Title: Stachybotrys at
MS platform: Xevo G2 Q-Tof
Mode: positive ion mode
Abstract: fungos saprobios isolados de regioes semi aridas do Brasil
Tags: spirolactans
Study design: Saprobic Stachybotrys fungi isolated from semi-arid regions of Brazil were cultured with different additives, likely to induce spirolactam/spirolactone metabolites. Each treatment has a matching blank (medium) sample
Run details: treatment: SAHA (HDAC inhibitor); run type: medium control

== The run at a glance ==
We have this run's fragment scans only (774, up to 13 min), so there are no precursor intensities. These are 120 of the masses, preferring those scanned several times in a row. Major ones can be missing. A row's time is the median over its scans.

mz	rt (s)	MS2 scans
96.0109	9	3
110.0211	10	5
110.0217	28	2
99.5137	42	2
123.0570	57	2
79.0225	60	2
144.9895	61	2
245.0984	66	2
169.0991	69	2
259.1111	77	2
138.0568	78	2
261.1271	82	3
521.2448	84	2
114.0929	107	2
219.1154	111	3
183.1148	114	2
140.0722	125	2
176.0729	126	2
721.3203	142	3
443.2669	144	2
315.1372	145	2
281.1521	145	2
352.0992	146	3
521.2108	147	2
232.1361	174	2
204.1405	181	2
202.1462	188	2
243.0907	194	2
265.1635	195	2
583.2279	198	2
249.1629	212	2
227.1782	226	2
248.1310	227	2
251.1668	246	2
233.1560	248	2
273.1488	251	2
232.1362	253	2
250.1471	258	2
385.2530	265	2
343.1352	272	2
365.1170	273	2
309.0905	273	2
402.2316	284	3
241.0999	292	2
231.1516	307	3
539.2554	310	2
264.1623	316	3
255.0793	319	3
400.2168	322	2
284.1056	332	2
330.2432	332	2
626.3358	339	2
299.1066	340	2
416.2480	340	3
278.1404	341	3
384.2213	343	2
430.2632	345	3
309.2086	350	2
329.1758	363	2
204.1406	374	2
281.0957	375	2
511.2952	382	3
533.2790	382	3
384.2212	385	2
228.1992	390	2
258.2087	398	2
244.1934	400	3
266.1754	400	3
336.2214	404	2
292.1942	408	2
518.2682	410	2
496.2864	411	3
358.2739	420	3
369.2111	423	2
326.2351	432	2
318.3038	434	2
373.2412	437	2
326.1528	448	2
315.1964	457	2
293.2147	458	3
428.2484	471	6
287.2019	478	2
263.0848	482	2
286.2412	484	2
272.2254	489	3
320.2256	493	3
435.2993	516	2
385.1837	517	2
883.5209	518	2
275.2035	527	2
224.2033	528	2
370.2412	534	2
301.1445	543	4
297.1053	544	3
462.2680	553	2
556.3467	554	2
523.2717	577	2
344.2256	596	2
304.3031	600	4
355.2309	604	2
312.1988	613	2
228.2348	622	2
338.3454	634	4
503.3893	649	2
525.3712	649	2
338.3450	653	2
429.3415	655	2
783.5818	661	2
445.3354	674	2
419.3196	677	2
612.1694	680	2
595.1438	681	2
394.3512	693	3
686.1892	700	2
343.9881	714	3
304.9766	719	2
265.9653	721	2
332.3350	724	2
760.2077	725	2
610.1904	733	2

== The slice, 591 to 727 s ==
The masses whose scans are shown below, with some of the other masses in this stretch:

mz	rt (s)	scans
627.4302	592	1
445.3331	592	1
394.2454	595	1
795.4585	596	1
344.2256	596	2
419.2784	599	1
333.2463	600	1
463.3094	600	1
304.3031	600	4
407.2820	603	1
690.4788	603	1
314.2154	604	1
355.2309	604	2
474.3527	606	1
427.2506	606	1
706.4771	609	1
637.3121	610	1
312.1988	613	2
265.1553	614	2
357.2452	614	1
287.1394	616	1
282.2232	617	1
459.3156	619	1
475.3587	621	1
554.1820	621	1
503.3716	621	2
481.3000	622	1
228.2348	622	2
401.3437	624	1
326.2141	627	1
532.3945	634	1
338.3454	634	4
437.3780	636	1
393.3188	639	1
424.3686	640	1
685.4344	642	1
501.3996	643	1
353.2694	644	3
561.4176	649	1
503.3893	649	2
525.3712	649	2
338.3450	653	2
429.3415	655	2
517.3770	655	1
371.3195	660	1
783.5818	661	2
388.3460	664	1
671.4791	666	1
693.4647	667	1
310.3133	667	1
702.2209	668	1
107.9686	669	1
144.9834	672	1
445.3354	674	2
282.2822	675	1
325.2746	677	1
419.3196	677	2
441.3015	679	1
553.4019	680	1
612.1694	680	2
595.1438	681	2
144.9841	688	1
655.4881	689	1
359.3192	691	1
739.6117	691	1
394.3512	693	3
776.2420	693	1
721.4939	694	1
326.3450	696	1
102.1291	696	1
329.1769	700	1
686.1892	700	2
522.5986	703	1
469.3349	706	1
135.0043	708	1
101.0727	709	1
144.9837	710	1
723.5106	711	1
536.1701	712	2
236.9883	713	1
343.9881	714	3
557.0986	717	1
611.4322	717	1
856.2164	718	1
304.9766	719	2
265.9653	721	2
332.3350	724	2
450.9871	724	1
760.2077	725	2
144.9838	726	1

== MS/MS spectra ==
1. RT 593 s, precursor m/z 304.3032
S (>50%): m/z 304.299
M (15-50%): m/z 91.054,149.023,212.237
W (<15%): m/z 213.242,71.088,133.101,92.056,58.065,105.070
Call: The ion is C21H38N+. Likely class: Benzene and substituted derivatives.
Peaks: 304.299: C21H38N+ (precursor); 212.237: C14H30N+ loss of C7H8; 133.101: C10H13+; 105.070: C8H9+; 91.054: C7H7+; 58.065: C3H8N+

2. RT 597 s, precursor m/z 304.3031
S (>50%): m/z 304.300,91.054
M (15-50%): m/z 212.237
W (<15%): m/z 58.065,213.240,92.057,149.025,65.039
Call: Benzododecinium, CCCCCCCCCCCC[N+](C)(C)Cc1ccccc1 or a close isomer (C21H38N, [M]+). Likely class: Benzene and substituted derivatives.
Peaks: 304.300: C21H38N+ (precursor); 212.237: C14H30N+ loss of C7H8; 91.054: C7H7+; 58.065: C3H8N+

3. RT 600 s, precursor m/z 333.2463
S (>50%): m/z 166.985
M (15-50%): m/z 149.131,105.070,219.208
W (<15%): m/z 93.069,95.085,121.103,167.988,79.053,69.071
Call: Tentative composition C21H33O3+.

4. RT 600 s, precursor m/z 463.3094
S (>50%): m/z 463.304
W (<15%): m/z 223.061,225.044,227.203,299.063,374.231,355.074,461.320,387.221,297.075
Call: Not annotated.

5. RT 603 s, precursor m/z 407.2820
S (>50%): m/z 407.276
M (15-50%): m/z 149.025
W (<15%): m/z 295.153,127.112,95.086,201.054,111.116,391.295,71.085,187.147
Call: Tentative composition C24H39O5+.

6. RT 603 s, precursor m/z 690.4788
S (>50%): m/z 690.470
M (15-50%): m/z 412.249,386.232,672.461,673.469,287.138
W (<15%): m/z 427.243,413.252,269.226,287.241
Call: Neutral losses: H2O to 672.461.

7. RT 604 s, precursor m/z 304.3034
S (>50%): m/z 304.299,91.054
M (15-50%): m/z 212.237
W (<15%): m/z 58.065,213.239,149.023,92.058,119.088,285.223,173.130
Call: Benzododecinium, CCCCCCCCCCCC[N+](C)(C)Cc1ccccc1 or a close isomer (C21H38N, [M]+). Likely class: Benzene and substituted derivatives.
Peaks: 304.299: C21H38N+ (precursor); 212.237: C14H30N+ loss of C7H8; 91.054: C7H7+; 58.065: C3H8N+

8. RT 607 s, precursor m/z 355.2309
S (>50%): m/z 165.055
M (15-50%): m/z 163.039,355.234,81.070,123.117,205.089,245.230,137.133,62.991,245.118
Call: The ion is C23H31O3+.
Peaks: 245.118: C15H17O3+; 165.055: C9H9O3+; 163.039: C9H7O3+; 123.117: C9H15+; 81.070: C6H9+

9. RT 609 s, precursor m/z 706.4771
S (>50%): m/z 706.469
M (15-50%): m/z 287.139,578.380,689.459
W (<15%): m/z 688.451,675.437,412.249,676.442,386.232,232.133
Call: Not annotated.

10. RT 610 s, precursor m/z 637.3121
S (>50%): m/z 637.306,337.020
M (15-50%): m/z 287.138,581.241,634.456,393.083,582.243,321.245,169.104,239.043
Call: Neutral losses: C4H8 to 581.241.

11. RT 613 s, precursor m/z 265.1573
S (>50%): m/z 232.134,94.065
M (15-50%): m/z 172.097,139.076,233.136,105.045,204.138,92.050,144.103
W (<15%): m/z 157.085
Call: The ion is C14H21N2O3+. Likely class: Benzene and substituted derivatives.
Peaks: 204.138: C13H18NO+ loss of CH3NO2; 172.097: C8H14NO3+ loss of C6H7N; 157.085: C8H13O3+; 139.076: C8H11O2+; 105.045: C6H5N2+; 94.065: C6H8N+; 92.050: C6H6N+

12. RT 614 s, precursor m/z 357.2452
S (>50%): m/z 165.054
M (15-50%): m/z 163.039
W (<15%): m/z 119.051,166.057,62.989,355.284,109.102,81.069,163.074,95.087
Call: Low-mass fragments fit 81.069 C6H9+. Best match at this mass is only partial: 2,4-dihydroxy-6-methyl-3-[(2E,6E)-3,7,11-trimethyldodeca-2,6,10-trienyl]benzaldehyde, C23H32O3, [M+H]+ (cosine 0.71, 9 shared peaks).

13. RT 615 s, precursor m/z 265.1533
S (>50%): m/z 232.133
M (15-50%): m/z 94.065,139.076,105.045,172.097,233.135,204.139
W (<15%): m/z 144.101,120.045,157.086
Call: Low-mass fragments fit 157.086 C8H13O3+, 139.076 C8H11O2+, 105.045 C6H5N2+, 94.065 C6H8N+.

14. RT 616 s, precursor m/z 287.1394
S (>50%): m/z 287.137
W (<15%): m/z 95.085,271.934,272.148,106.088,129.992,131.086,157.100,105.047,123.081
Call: Tentatively Vorinostat, O=C(CCCCCCC(=O)Nc1ccccc1)NO (C14H20N2O3, [M+Na]+).

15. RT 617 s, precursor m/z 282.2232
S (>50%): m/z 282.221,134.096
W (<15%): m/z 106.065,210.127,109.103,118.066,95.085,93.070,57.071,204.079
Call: Tentatively DBDPA, CC(C)(C)c1ccc(Nc2ccc(C(C)(C)C)cc2)cc1 (C20H27N, [M+H]+). Likely class: Benzene and substituted derivatives.
Peaks: 282.221: C20H28N+ (precursor); 210.127: C15H16N+ loss of C5H12; 134.096: C9H12N+; 118.066: C8H8N+; 106.065: C7H8N+; 95.085: C7H11+; 93.070: C7H9+
Ranked candidates for C20H27N [M+H]+: 56% DBDPA, CC(C)(C)c1ccc(Nc2ccc(C(C)(C)C)cc2)cc1; 11% N-phenyl-4-(2,4,4-trimethylpentan-2-yl)aniline, CC(C)(C)CC(C)(C)c1ccc(Nc2ccccc2)cc1; 33% none of these

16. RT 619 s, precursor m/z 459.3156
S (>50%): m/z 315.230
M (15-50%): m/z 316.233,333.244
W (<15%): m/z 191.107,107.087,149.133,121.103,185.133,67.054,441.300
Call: Tentative composition C28H43O5+.
Peaks: 441.300: C28H41O4+ loss of H2O; 333.244: C21H33O3+; 315.230: C21H31O2+; 191.107: C12H15O2+; 149.133: C11H17+; 67.054: C5H7+
Ranked candidates for C28H42O5 [M+H]+: 10% Chaxine B, CC(C)C(C)C=CC(C)C1CCC2C(=CC(=O)OC3(C)CCC(O)CC3=O)C(=O)CCC21C; 4% CC(C)C(C)C=CC(C)C1CCC2C(=CC(=O)OC3CCC(C)(O)C(=O)C3)C(=O)CCC21C; 86% none of these

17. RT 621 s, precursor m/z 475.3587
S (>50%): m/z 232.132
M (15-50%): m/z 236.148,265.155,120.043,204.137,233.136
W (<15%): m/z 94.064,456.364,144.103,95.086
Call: Low-mass fragments fit 95.086 C7H11+, 94.064 C6H8N+.

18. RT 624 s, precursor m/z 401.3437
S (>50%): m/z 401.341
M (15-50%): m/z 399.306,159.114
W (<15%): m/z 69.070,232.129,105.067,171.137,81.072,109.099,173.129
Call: Low-mass fragments fit 69.070 C5H9+.

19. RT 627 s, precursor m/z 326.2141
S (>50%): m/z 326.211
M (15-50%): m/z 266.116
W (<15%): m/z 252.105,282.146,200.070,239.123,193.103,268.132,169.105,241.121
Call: Tentative composition C21H28NO2+. A better scan would help confirm this.

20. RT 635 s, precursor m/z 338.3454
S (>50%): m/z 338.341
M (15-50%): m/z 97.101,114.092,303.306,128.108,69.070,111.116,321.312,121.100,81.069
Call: Lipid FA 22:1 amide (C22H43NO, [M+H]+); chains and positions are not fixed.
Peaks: 338.341: C22H44NO+ (precursor); 303.306: C22H39+ loss of H2O + NH3; 128.108: C7H14NO+; 114.092: C6H12NO+; 111.116: C8H15+; 97.101: C7H13+; 81.069: C6H9+; 69.070: C5H9+

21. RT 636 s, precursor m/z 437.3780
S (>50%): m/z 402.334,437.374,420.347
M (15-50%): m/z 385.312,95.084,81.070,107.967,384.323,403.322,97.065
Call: The ion is C26H49N2O3+.
Peaks: 437.374: C26H49N2O3+ (precursor); 420.347: C26H46NO3+ loss of NH3; 402.334: C26H44NO2+ loss of H2O + NH3; 384.323: C26H42NO+ loss of 2 H2O + NH3; 97.065: C6H9O+; 81.070: C6H9+

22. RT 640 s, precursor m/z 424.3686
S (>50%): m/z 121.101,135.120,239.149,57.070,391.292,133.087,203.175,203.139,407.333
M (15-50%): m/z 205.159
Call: Tentatively Laureth-5, CCCCCCCCCCCCOCCOCCOCCOCCOCCO or a related isomer (C22H46O6, [M+NH4]+).

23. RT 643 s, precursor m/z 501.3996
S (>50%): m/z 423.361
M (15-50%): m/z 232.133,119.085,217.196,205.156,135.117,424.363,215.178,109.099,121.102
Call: The ion is C32H53O4+. Likely class: Prenol lipids.
Peaks: 423.361: C30H47O+ loss of C2H6O3; 217.196: C16H25+; 215.178: C16H23+; 135.117: C10H15+; 121.102: C9H13+; 119.085: C9H11+

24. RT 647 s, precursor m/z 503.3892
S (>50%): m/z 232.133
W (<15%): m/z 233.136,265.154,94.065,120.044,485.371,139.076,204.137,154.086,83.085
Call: Ion C30H51N2O4+, likely [M+H]+ of C30H50N2O4; structure open.
Peaks: 485.371: C30H49N2O3+ loss of H2O; 265.154: C14H21N2O3+; 232.133: C14H18NO2+; 204.137: C13H18NO+; 154.086: C8H12NO2+; 139.076: C8H11O2+; 120.044: C7H6NO+; 94.065: C6H8N+; 83.085: C6H11+

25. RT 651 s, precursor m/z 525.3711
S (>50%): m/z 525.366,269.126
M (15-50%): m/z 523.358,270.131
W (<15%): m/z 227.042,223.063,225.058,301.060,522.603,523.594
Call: Elutes with scan 24, and together they fit one molecule, C30H50N2O4, as [M+H]+ there and [M+Na]+ here. That would make the ion C30H50N2NaO4+.
Peaks: 525.366: C30H50N2NaO4+ (precursor); 269.126: C14H18N2NaO2+; 227.042: C10H8N2NaO3+

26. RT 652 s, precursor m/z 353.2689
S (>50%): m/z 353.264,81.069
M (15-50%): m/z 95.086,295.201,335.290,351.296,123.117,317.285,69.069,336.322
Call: Low-mass fragments fit 123.117 C9H15+, 95.086 C7H11+, 81.069 C6H9+, 69.069 C5H9+.

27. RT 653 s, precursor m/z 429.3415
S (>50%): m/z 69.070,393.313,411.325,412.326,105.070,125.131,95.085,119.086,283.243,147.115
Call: The ion is C28H45O3+.
Peaks: 411.325: C28H43O2+ loss of H2O; 393.313: C28H41O+ loss of 2 H2O; 283.243: C21H31+; 125.131: C9H17+; 119.086: C9H11+; 105.070: C8H9+; 95.085: C7H11+; 69.070: C5H9+
Ranked candidates for C28H44O3 [M+H]+: 16% Ergosterol peroxide, CC(C)C(C)C=CC(C)C1CCC2C1(C)CCC1C23C=CC2(CC(O)CCC12C)OO3; 5% 3beta,5alpha-dihydroxyergosta-7,22-dien-6-one, CC(C)C(C)C=CC(C)C1CCC2C3=CC(=O)C4(O)CC(O)CCC4(C)C3CCC21C; 4% CC(C)C(C)C=CC(C)C1CCC2C(=CC3OOCC4=C3CC(O)CC4)CCCC21C; 75% none of these

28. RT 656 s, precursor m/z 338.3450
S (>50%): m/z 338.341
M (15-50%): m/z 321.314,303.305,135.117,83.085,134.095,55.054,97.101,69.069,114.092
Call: Ion C22H44NO+, likely [M+H]+ of C22H43NO; structure open. Likely class: Fatty Acyls.
Peaks: 338.341: C22H44NO+ (precursor); 321.314: C22H41O+ loss of NH3; 303.305: C22H39+ loss of H2O + NH3; 135.117: C10H15+; 114.092: C6H12NO+; 97.101: C7H13+; 83.085: C6H11+; 69.069: C5H9+; 55.054: C4H7+

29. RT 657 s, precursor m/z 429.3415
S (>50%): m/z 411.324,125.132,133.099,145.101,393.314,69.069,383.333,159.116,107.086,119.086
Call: The ion is C28H45O3+.
Peaks: 411.324: C28H43O2+ loss of H2O; 393.314: C28H41O+ loss of 2 H2O; 159.116: C12H15+; 145.101: C11H13+; 125.132: C9H17+; 119.086: C9H11+; 107.086: C8H11+; 69.069: C5H9+

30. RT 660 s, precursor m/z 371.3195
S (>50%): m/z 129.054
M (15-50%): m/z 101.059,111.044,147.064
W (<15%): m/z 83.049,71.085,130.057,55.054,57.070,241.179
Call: [M+H]+ of C22H42O4, probably Di(2-ethylhexyl) adipate, CCCCC(CC)COC(=O)CCCCC(=O)OCC(CC)CCCC. Likely class: Fatty Acyls.
Peaks: 147.064: C6H11O4+; 129.054: C6H9O3+; 111.044: C6H7O2+; 101.059: C5H9O2+; 83.049: C5H7O+; 71.085: C5H11+; 55.054: C4H7+
Ranked candidates for C22H42O4 [M+H]+: 88% Di(2-ethylhexyl) adipate, CCCCC(CC)COC(=O)CCCCC(=O)OCC(CC)CCCC; 12% none of these

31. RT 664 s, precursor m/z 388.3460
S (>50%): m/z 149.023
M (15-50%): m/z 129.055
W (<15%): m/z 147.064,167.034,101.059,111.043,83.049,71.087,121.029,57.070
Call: Comes out with scan 30, and together they fit one molecule, C22H42O4, as [M+H]+ there and [M+NH4]+ here. That would make the ion C22H46NO4+.

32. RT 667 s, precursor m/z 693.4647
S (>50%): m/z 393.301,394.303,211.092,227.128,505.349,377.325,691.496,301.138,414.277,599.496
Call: Tentative composition C37H66NaO10+.
Peaks: 393.301: C24H41O4+; 377.325: C21H45O5+; 227.128: C12H19O4+; 211.092: C9H16NaO4+

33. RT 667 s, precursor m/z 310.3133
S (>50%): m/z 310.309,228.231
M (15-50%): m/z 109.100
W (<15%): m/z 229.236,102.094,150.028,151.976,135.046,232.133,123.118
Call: Ion C20H40NO+, likely [M+H]+ of C20H39NO; structure open.

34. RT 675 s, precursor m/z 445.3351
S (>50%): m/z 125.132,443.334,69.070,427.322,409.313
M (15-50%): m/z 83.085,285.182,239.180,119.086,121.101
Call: Ion C28H45O4+, likely [M+H]+ of C28H44O4; structure open.
Peaks: 427.322: C28H43O3+ loss of H2O; 239.180: C18H23+; 125.132: C9H17+; 121.101: C9H13+; 119.086: C9H11+; 83.085: C6H11+; 69.070: C5H9+
Ranked candidates for C28H44O4 [M+H]+: 7% CC(C)C(C)C=CC(C)C1CCC2C1(C)CCC1C23OOC2(C=C3O)CC(O)CCC12C; 6% CC(C)C(C)C=CC(C)C1CCC2C1(C)CCC1C23OOC2(CC(O)CCC12C)C1OC13; 87% none of these

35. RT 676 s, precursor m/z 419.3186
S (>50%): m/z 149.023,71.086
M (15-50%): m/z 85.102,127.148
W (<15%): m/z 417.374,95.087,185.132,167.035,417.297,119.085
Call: The ion is C26H43O4+. Likely class: Benzene and substituted derivatives.
Peaks: 185.132: C14H17+; 149.023: C8H5O3+; 127.148: C9H19+; 119.085: C9H11+; 71.086: C5H11+
Ranked candidates for C26H42O4 [M+H]+: 22% Maxacalcitol, C=C1C(=CC=C2CCCC3(C)C2CCC3C(C)OCCC(C)(C)O)CC(O)CC1O; 5% Diisononyl phthalate, CC(C)CCCCCCOC(=O)c1ccccc1C(=O)OCCCCCCC(C)C; 5% Octyl decyl phthalate, CCCCCCCCCCOC(=O)c1ccccc1C(=O)OCCCCCCCC; 68% none of these

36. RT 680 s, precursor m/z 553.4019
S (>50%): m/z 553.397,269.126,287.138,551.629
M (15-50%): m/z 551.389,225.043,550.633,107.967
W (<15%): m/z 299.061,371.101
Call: No annotation.

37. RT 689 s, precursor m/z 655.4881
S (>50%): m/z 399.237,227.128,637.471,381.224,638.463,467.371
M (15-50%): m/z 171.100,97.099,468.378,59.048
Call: Tentative composition C37H67O9+.
Peaks: 467.371: C28H51O5+; 399.237: C21H35O7+; 381.224: C21H33O6+; 227.128: C12H19O4+; 171.100: C9H15O3+; 59.048: C3H7O+

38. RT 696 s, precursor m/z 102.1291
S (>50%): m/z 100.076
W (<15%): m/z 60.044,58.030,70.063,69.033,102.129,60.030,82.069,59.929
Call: Tentative composition C6H16N+. Some main peaks are unassigned, so the spectrum may be mixed.

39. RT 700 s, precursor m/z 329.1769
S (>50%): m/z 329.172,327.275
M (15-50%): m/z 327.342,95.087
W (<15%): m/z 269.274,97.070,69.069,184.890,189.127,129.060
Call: Low-mass fragments fit 69.069 C5H9+.

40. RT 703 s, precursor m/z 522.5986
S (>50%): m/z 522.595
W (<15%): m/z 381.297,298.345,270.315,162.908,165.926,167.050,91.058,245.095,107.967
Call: Unknown.

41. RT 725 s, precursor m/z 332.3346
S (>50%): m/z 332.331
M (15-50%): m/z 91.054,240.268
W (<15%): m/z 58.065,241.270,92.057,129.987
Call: Benzyl-dimethyl-tetradecylammonium, CCCCCCCCCCCCCC[N+](C)(C)Cc1ccccc1 or a close isomer (C23H42N, [M]+). Likely class: Benzene and substituted derivatives.
Peaks: 332.331: C23H42N+ (precursor); 240.268: C16H34N+ loss of C7H8; 91.054: C7H7+; 58.065: C3H8N+

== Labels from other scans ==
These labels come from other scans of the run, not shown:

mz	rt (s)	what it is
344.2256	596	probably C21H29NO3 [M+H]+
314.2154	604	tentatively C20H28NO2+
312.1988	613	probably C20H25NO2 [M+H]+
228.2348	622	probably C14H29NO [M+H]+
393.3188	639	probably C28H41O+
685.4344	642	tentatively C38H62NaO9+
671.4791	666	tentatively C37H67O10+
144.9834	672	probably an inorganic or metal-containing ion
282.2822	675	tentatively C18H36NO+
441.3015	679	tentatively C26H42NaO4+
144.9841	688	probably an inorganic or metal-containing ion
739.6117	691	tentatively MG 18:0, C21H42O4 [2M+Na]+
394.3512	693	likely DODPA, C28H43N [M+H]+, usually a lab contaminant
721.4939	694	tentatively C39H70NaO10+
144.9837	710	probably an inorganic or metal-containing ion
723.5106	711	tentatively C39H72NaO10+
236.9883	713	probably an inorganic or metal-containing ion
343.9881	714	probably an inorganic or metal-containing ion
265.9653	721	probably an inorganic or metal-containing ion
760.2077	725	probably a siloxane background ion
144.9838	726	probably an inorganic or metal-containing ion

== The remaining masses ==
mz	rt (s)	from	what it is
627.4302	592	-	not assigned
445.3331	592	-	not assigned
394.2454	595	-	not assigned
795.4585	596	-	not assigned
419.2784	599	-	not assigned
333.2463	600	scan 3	tentatively C21H33O3+
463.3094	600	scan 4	not assigned
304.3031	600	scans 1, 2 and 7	Benzododecinium or an isomer, C21H38N [M]+, usually a lab contaminant
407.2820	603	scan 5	tentatively C24H39O5+
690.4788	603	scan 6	not assigned
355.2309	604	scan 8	C23H31O3+
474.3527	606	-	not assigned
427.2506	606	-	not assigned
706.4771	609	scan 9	not assigned
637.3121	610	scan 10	not assigned
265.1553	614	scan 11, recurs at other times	C14H21N2O3+ (perhaps background, or a peak's tail)
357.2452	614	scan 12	not assigned
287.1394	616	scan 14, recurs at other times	tentatively Vorinostat, C14H20N2O3 [M+Na]+ (perhaps background, or a peak's tail)
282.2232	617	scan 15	tentatively DBDPA, C20H27N [M+H]+, usually a lab contaminant
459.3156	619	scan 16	tentatively C28H43O5+
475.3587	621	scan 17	not assigned
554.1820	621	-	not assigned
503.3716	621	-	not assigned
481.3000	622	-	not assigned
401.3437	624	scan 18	not assigned
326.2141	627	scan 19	tentatively C21H28NO2+
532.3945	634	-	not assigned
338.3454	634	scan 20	FA 22:1 amide, C22H43NO [M+H]+, usually a lab contaminant
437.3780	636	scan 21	C26H49N2O3+
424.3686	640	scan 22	tentatively Laureth-5 or an isomer, C22H46O6 [M+NH4]+, usually a lab contaminant
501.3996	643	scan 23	C32H53O4+
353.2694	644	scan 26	not assigned
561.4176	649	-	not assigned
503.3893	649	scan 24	probably C30H50N2O4 [M+H]+
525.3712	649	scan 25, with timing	probably [M+Na]+ of the molecule that gives 503.3893 (C30H50N2O4)
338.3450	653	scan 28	probably C22H43NO [M+H]+
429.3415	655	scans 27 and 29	C28H45O3+
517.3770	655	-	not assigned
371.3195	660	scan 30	likely Di(2-ethylhexyl) adipate, C22H42O4 [M+H]+, usually a lab contaminant
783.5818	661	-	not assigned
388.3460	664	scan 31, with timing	probably [M+NH4]+ of the molecule that gives 371.3195 (likely Di(2-ethylhexyl) adipate), usually a lab contaminant
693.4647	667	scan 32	tentatively C37H66NaO10+
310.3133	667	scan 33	probably C20H39NO [M+H]+
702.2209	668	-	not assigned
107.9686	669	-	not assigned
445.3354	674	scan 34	probably C28H44O4 [M+H]+
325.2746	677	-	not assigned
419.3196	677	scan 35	C26H43O4+
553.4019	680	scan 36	not assigned
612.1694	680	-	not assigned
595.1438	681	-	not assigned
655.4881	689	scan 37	tentatively C37H67O9+
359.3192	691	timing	probably [M+H]+ of the molecule that gives 739.6117 (tentatively MG 18:0)
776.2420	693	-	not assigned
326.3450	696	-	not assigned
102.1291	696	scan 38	tentatively C6H16N+ (the spectrum may be mixed)
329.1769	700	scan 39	not assigned
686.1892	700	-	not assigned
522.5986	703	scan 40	not assigned
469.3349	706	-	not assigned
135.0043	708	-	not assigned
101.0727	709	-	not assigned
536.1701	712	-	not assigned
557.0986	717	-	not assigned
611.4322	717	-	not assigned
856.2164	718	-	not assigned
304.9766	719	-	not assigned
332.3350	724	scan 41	Benzyl-dimethyl-tetradecylammonium or an isomer, C23H42N [M]+, usually a lab contaminant
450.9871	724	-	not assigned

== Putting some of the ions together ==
- At 649 s, 2 masses probably come from one molecule, C30H50N2O4: 503.3893 [M+H]+ and 525.3712 [M+Na]+.
- At 660 s, 2 masses probably come from one molecule, likely Di(2-ethylhexyl) adipate (C22H42O4), usually a lab contaminant: 371.3195 [M+H]+ and 388.3460 [M+NH4]+.
- At 691 s, 2 masses probably come from one molecule, tentatively MG 18:0 (C21H42O4): 739.6117 [2M+Na]+ and 359.3192 [M+H]+.